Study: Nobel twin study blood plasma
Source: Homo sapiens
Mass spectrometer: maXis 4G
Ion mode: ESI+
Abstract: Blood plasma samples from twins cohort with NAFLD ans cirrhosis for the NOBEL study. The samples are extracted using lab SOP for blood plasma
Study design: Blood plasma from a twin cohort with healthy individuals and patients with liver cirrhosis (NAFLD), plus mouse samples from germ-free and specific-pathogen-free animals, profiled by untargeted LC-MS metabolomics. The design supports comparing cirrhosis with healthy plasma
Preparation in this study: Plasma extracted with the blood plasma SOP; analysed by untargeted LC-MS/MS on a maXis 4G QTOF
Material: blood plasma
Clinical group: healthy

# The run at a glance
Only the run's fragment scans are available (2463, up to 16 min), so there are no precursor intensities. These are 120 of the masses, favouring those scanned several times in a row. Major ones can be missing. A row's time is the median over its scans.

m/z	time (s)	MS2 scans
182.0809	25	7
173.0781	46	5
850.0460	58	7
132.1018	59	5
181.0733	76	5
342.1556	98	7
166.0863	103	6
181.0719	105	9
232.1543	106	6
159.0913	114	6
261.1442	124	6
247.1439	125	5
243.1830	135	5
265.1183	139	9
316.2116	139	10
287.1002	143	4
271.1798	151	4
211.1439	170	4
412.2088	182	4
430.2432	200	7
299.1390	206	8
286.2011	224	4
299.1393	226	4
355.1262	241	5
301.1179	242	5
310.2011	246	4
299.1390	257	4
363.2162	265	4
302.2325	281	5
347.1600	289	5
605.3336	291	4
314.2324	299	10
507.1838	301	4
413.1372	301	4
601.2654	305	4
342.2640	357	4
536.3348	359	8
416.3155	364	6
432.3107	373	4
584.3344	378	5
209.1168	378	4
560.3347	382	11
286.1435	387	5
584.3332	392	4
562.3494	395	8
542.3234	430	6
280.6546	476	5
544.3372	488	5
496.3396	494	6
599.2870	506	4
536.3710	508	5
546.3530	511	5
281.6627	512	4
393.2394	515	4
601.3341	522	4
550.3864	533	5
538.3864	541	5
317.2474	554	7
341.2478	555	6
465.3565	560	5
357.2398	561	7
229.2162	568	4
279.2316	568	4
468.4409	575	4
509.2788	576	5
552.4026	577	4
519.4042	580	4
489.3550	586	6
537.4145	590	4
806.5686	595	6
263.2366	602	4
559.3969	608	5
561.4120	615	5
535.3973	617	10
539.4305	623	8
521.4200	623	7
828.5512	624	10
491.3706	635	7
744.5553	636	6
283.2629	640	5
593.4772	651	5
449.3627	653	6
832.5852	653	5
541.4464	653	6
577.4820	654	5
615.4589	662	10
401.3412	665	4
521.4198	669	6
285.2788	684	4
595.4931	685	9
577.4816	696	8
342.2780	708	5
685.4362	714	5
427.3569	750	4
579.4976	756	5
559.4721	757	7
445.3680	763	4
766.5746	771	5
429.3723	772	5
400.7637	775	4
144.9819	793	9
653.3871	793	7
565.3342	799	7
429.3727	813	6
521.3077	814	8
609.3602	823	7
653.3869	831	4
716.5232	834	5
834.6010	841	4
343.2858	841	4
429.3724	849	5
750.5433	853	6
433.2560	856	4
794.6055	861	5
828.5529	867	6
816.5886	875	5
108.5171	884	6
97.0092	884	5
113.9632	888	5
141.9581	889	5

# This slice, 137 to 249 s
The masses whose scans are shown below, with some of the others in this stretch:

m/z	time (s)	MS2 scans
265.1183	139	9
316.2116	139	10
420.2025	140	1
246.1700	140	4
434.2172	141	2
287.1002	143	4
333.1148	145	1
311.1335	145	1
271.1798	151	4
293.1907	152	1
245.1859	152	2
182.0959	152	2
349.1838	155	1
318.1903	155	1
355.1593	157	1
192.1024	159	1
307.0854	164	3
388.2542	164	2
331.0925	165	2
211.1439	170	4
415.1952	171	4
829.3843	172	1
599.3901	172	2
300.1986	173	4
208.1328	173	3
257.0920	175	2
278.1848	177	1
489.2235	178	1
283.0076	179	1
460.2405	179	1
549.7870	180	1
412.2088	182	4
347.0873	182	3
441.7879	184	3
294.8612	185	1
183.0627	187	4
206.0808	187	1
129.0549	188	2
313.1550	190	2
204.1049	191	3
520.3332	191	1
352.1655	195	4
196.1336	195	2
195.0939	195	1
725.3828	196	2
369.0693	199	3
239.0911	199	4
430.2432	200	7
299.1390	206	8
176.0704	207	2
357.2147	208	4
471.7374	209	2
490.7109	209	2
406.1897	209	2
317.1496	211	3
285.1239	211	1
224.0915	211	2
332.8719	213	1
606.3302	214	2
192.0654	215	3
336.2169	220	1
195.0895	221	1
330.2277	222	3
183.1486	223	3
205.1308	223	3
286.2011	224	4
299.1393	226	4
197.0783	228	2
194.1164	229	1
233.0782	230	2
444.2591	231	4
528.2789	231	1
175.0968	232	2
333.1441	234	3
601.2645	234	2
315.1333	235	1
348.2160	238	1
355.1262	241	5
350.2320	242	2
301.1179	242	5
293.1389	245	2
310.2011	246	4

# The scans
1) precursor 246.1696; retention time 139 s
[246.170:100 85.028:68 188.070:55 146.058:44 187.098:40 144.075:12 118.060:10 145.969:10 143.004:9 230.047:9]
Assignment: The ion is C12H24NO4+.

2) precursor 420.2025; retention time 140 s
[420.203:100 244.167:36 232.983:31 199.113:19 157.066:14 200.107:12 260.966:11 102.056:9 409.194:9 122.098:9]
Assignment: Not annotated.

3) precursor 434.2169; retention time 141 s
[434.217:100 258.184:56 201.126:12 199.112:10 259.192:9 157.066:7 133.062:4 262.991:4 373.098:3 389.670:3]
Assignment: Tentatively dextrorphan O-glucuronide, CN1CCC23CCCCC2C1Cc1ccc(OC2OC(C(=O)O)C(O)C(O)C2O)cc13 or a related isomer (C23H31NO7, [M+H]+). (p = 0.68).
Peak formulas, by exact mass:
199.112 C14H15O+
258.184 C17H24NO+
259.192 C17H25NO+•
434.217 C23H32NO7+ (precursor)

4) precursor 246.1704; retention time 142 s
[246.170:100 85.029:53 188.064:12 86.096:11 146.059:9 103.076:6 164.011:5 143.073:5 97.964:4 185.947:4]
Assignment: Tentative composition C12H24NO4+. (p = 0.81).
Peak formulas, by exact mass:
85.029 C4H5O2+
86.096 C5H12N+
246.170 C12H24NO4+ (precursor)

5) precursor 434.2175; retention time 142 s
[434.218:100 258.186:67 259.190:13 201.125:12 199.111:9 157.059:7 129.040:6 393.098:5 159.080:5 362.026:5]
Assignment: Tentative composition C23H32NO7+.

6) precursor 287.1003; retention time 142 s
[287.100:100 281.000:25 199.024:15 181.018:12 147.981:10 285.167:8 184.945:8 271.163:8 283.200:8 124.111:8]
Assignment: Tentative composition C13H16N2NaO4+. This scan alone may not settle the call.

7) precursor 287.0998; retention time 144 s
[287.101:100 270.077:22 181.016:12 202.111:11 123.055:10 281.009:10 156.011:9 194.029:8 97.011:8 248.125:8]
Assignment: Tentative composition C13H16N2NaO4+. This scan alone may not settle the call.

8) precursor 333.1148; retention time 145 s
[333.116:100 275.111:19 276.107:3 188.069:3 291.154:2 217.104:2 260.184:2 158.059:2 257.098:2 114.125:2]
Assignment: Tentative composition C12H22NaO9+.

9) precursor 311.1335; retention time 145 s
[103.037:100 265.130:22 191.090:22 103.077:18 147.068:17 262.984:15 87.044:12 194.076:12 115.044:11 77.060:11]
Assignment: Tentative composition C12H23O9+. This scan alone may not settle the call. Some main peaks are unassigned, so the spectrum may be mixed.

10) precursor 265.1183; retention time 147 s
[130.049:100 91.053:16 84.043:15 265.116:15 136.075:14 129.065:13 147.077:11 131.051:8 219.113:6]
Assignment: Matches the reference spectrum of Phenylacetylglutamine. Formula C13H16N2O4, ion [M+H]+, structure N=C(O)CCC(N=C(O)Cc1ccccc1)C(=O)O.
Peak formulas, by exact mass:
84.043 C4H6NO+
91.053 C7H7+ benzyl/tropylium
129.065 C5H9N2O2+
130.049 C5H8NO3+ (*C(CCC(=N)O)C(=O)O)
136.075 C8H10NO+ (*N=C(O)Cc1ccccc1)
147.077 C5H11N2O3+
219.113 C12H15N2O2+
265.116 C13H17N2O4+ (precursor)

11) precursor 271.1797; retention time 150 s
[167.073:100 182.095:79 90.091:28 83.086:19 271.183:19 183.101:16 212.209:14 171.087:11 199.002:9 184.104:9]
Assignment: Tentatively Doxylamine, CN(C)CCOC(C)(c1ccccc1)c1ccccn1 (C17H22N2O, [M+H]+). (p = 0.58).
Peak formulas, by exact mass:
83.086 C6H11+
90.091 C4H12NO+
167.073 C12H9N+•
182.095 C13H12N+
Structure candidates for C17H22N2O [M+H]+, most likely first:
Doxylamine, CN(C)CCOC(C)(c1ccccc1)c1ccccn1 (0.58)
CNCCCOC(C)(c1ccccc1)c1ccccn1 (in silico) (0.03)
none of these (0.39)

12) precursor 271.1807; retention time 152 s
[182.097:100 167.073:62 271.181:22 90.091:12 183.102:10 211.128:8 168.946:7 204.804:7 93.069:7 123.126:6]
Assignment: Tentatively Doxylamine, CN(C)CCOC(C)(c1ccccc1)c1ccccn1 (C17H22N2O, [M+H]+). This scan alone may not settle the call. (p = 0.54).
Peak formulas, by exact mass:
90.091 C4H12NO+
93.069 C7H9+
167.073 C12H9N+•
182.097 C13H12N+
271.181 C17H23N2O+ (precursor)
Structure candidates for C17H22N2O [M+H]+, most likely first:
Doxylamine, CN(C)CCOC(C)(c1ccccc1)c1ccccn1 (0.54)
CNCCCOC(C)(c1ccccc1)c1ccccn1 (in silico) (0.03)
none of these (0.43)

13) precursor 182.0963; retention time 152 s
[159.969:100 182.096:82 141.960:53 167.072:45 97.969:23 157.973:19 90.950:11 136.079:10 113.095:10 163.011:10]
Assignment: Tentative composition C13H12N+. The call may need more than this one scan. Some main peaks are unassigned, so the spectrum may be mixed.

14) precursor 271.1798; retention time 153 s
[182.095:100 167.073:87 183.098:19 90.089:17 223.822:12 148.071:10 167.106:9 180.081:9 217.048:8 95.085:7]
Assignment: The ion is C17H23N2O+. This scan alone may not settle the call.

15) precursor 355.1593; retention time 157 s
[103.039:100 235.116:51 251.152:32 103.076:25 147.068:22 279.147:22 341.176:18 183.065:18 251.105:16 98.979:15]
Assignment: Ion C14H27O10+, likely [M+H]+ of C14H26O10; structure open. Some main peaks are unassigned, so the spectrum may be mixed.

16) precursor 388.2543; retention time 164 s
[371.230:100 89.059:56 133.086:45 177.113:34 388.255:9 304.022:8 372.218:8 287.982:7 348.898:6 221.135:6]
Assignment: Tentative composition C16H38NO9+. This scan alone may not settle the call.

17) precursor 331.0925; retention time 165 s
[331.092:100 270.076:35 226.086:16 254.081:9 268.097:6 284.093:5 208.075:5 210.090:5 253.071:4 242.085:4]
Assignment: Tentatively COC(=O)c1c(C)nc(C)c(C(=O)O)c1-c1ccccc1[N+](=O)[O-] (C16H14N2O6, [M+H]+). (p = 0.69).
Peak formulas, by exact mass:
208.075 C14H10NO+
226.086 C14H12NO2+
254.081 C15H12NO3+
270.076 C15H12NO4+
331.092 C16H15N2O6+ (precursor)
Structure candidates for C16H14N2O6 [M+H]+, most likely first:
COC(=O)c1c(C)nc(C)c(C(=O)O)c1-c1ccccc1[N+](=O)[O-] (0.69)
none of these (0.31)

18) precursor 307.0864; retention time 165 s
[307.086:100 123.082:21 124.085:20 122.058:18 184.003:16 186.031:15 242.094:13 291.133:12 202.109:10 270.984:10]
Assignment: The ion is C13H15N4O3S+. This scan alone may not settle the call.

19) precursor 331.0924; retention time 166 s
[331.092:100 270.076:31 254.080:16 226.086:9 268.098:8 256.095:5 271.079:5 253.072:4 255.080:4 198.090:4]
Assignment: [M+H]+ of C16H14N2O6, probably COC(=O)c1c(C)nc(C)c(C(=O)O)c1-c1ccccc1[N+](=O)[O-]. (p = 0.71).
Peak formulas, by exact mass:
226.086 C14H12NO2+
253.072 C15H11NO3+•
254.080 C15H12NO3+
256.095 C15H14NO3+
270.076 C15H12NO4+
331.092 C16H15N2O6+ (precursor)
Structure candidates for C16H14N2O6 [M+H]+, most likely first:
COC(=O)c1c(C)nc(C)c(C(=O)O)c1-c1ccccc1[N+](=O)[O-] (0.71)
none of these (0.29)

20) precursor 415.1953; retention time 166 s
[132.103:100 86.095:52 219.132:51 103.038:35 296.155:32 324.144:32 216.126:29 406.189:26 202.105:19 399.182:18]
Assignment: Low-mass fragments fit 103.038 C4H7O3+.

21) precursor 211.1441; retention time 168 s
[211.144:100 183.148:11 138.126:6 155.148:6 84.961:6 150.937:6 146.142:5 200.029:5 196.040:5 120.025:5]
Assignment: Tentatively Cyclo(proline-leucine), CC(C)CC1NC(=O)C2CCCN2C1=O or a related isomer (C11H18N2O2, [M+H]+).

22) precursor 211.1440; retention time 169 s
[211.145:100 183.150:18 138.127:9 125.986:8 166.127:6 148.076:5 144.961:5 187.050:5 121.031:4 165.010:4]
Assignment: Ion C11H19N2O2+, likely [M+H]+ of C11H18N2O2; structure open.

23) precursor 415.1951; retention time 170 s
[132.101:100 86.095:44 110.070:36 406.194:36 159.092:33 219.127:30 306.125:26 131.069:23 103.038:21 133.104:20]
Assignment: Low-mass fragments fit 159.092 C10H11N2+, 132.101 C6H14NO2+.

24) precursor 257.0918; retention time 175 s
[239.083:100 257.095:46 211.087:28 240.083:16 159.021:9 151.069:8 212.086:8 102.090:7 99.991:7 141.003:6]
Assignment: Tentative composition C14H13N2O3+.

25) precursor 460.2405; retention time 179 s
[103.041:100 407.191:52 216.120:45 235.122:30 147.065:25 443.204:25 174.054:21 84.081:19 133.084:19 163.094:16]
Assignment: Low-mass fragments fit 147.065 C6H11O4+, 84.081 C5H10N+.

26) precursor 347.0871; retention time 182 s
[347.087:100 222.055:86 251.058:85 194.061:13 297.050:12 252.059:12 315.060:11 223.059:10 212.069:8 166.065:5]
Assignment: Tentatively COC(=O)c1c(C)nc(CO)c(C(=O)O)c1-c1ccccc1[N+](=O)[O-] or a related isomer (C16H14N2O7, [M+H]+).

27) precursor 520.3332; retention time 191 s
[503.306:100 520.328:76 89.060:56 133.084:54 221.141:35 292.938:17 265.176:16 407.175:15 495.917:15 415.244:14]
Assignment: Tentative composition C22H50NO12+. Some main peaks are unassigned, so the spectrum may be mixed.

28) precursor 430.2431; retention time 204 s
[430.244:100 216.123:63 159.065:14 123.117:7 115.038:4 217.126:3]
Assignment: Ion C21H36NO8+, likely [M+H]+ of C21H35NO8; structure open. (p = 0.96). Likely class: Carboxylic acids and derivatives.
Peak formulas, by exact mass:
115.038 C5H7O3+
123.117 C9H15+
159.065 C7H11O4+
216.123 C10H18NO4+
430.244 C21H36NO8+ (precursor)
Structure candidates for C21H35NO8 [M+H]+, most likely first:
COC(=O)CCC(=O)OCCN1C(C)(C)CC(OC(=O)CCC(=O)OC)CC1(C)C (0.53)
none of these (0.47)

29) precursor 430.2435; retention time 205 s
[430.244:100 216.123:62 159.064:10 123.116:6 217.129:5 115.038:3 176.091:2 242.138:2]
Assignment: Ion C21H36NO8+, likely [M+H]+ of C21H35NO8; structure open. (p = 0.98). Likely class: Carboxylic acids and derivatives.
Peak formulas, by exact mass:
115.038 C5H7O3+
123.116 C9H15+
159.064 C7H11O4+
216.123 C10H18NO4+
430.244 C21H36NO8+ (precursor)
Structure candidates for C21H35NO8 [M+H]+, most likely first:
COC(=O)CCC(=O)OCCN1C(C)(C)CC(OC(=O)CCC(=O)OC)CC1(C)C (0.55)
none of these (0.45)

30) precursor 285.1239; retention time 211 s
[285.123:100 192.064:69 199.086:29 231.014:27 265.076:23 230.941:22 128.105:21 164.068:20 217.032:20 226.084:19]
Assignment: Not annotated.

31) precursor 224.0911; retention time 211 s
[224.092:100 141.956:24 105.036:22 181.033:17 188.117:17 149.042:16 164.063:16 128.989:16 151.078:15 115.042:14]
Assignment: Tentative composition C11H14NO4+. This scan alone may not settle the call. Some main peaks are unassigned, so the spectrum may be mixed.

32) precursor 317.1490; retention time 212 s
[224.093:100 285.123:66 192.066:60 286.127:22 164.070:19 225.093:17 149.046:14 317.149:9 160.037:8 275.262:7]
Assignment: Tentative composition C17H21N2O4+. This scan alone may not settle the call. (p = 0.78).
Peak formulas, by exact mass:
149.046 C8H7NO2+•
164.070 C9H10NO2+
192.066 C10H10NO3+
285.123 C16H17N2O3+
317.149 C17H21N2O4+ (precursor)

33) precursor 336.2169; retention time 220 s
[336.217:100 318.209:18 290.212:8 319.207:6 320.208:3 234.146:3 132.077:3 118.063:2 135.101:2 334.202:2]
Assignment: Tentative composition C19H30NO4+.

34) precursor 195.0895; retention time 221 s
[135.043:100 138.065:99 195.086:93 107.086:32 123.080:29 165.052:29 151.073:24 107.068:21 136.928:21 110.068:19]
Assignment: Low-mass fragments fit 123.080 C8H11O+.

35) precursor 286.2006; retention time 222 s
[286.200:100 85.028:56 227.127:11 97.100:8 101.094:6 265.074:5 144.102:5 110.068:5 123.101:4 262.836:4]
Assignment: CAR 8:1, C15H27NO4, [M+H]+; acylcarnitine by its class-specific fragments.
Peak formulas, by exact mass:
85.028 C4H5O2+
144.102 C7H14NO2+
227.127 C12H19O4+
286.200 C15H28NO4+ (precursor)

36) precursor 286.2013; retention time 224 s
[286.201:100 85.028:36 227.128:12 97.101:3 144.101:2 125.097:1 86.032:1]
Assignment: The ion is C15H28NO4+. (p = 1.00).
Peak formulas, by exact mass:
85.028 C4H5O2+
97.101 C7H13+
125.097 C8H13O+
144.101 C7H14NO2+
286.201 C15H28NO4+ (precursor)

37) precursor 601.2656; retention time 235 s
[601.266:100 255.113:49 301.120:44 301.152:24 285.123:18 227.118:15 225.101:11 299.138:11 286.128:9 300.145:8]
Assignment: Ion C33H37N4O7+, likely [M+H]+ of C33H36N4O7; structure open. (p = 0.94).
Peak formulas, by exact mass:
225.101 C14H13N2O+
227.118 C14H15N2O+
255.113 C15H15N2O2+
285.123 C16H17N2O3+
299.138 C17H19N2O3+
301.152 C14H23NO6+•
601.266 C33H37N4O7+ (precursor)

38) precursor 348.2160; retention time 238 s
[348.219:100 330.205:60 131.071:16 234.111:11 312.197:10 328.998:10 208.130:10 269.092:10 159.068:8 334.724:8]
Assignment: Neutral losses: H2O to 330.205. Formula candidates: C20H30NO4+, score 0.94. If right, neutral C20H29NO4, [M+H]+. Under C20H30NO4+: assigned ions: 330.205 C20H28NO3+, 234.111 C13H16NO3+.

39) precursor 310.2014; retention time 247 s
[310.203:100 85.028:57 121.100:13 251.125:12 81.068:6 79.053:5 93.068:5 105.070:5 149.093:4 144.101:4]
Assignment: [M+H]+ of CAR 10:3, C17H27NO4 (rule-based lipid annotation).
Peak formulas, by exact mass:
79.053 C6H7+
85.028 C4H5O2+
105.070 C8H9+
121.100 C9H13+
144.101 C7H14NO2+
310.203 C17H28NO4+ (precursor)

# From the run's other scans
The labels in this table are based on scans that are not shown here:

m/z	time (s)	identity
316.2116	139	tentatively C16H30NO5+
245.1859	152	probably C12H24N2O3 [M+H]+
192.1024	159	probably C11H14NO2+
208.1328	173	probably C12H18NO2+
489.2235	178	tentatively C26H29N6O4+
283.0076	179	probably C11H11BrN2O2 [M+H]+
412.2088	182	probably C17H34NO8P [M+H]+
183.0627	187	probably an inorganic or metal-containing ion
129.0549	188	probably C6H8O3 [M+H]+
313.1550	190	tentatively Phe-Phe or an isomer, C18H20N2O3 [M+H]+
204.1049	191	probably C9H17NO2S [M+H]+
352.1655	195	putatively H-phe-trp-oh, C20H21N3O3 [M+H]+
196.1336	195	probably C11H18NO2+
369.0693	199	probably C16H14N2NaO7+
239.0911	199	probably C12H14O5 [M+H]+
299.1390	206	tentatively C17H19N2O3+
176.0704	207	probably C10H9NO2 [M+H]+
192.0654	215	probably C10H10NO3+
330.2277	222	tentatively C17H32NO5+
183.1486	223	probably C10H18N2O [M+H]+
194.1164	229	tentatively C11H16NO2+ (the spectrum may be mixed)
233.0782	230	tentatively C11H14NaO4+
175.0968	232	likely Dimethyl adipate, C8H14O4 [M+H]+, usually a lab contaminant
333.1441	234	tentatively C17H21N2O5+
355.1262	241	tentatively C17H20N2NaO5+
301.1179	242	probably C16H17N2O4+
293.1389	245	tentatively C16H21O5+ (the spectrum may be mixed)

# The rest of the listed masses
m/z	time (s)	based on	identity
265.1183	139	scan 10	putatively Phenylacetylglutamine, C13H16N2O4 [M+H]+
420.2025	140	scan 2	unassigned
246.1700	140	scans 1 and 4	probably C12H24NO4+
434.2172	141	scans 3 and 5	tentatively dextrorphan O-glucuronide or an isomer, C23H31NO7 [M+H]+
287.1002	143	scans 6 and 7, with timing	probably [M+Na]+ of the molecule that gives 265.1183 (putatively Phenylacetylglutamine)
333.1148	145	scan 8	tentatively C12H22NaO9+
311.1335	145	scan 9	tentatively C12H23O9+ (the spectrum may be mixed)
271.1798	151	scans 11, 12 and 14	tentatively Doxylamine, C17H22N2O [M+H]+
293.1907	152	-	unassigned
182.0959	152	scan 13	tentatively C13H12N+ (the spectrum may be mixed)
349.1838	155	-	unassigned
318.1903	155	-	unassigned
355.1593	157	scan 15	probably C14H26O10 [M+H]+ (the spectrum may be mixed)
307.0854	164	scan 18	probably C13H15N4O3S+
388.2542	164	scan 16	tentatively C16H38NO9+
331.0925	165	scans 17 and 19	likely COC(=O)c1c(C)nc(C)c(C(=O)O)c1-c1ccccc1[N+](=O)[O-], C16H14N2O6 [M+H]+
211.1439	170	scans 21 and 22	tentatively Cyclo(proline-leucine) or an isomer, C11H18N2O2 [M+H]+
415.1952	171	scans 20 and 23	unassigned
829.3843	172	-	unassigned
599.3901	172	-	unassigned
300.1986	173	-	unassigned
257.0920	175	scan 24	tentatively C14H13N2O3+
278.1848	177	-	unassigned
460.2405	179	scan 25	unassigned
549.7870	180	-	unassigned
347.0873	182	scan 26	tentatively COC(=O)c1c(C)nc(CO)c(C(=O)O)c1-c1ccccc1[N+](=O)[O-] or an isomer, C16H14N2O7 [M+H]+
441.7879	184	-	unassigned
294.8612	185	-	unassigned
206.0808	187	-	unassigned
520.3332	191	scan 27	tentatively C22H50NO12+ (the spectrum may be mixed)
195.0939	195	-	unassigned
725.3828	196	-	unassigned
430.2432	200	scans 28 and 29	probably C21H35NO8 [M+H]+
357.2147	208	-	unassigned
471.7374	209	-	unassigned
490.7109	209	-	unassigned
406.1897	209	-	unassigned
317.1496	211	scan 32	tentatively C17H21N2O4+
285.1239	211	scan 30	unassigned
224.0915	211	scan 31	tentatively C11H14NO4+ (the spectrum may be mixed)
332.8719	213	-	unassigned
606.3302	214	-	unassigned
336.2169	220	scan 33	tentatively C19H30NO4+
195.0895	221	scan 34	unassigned
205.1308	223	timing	probably [M+Na]+ of the molecule that gives 183.1486 (C10H18N2O)
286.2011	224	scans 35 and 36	CAR 8:1, C15H27NO4 [M+H]+
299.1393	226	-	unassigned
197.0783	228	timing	probably [M+Na]+ of the molecule that gives 175.0968 (likely Dimethyl adipate), usually a lab contaminant
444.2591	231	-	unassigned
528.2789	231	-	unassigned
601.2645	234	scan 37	probably C33H36N4O7 [M+H]+
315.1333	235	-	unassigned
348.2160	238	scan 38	unassigned
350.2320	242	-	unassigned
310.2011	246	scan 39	CAR 10:3, C17H27NO4 [M+H]+

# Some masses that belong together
- At 139 s, 2 masses probably come from one molecule, putatively Phenylacetylglutamine (C13H16N2O4): 265.1183 [M+H]+ and 287.1002 [M+Na]+.
- At 223 s, 2 masses probably come from one molecule, C10H18N2O: 183.1486 [M+H]+ and 205.1308 [M+Na]+.
- At 232 s, 2 masses probably come from one molecule, likely Dimethyl adipate (C8H14O4), usually a lab contaminant: 175.0968 [M+H]+ and 197.0783 [M+Na]+.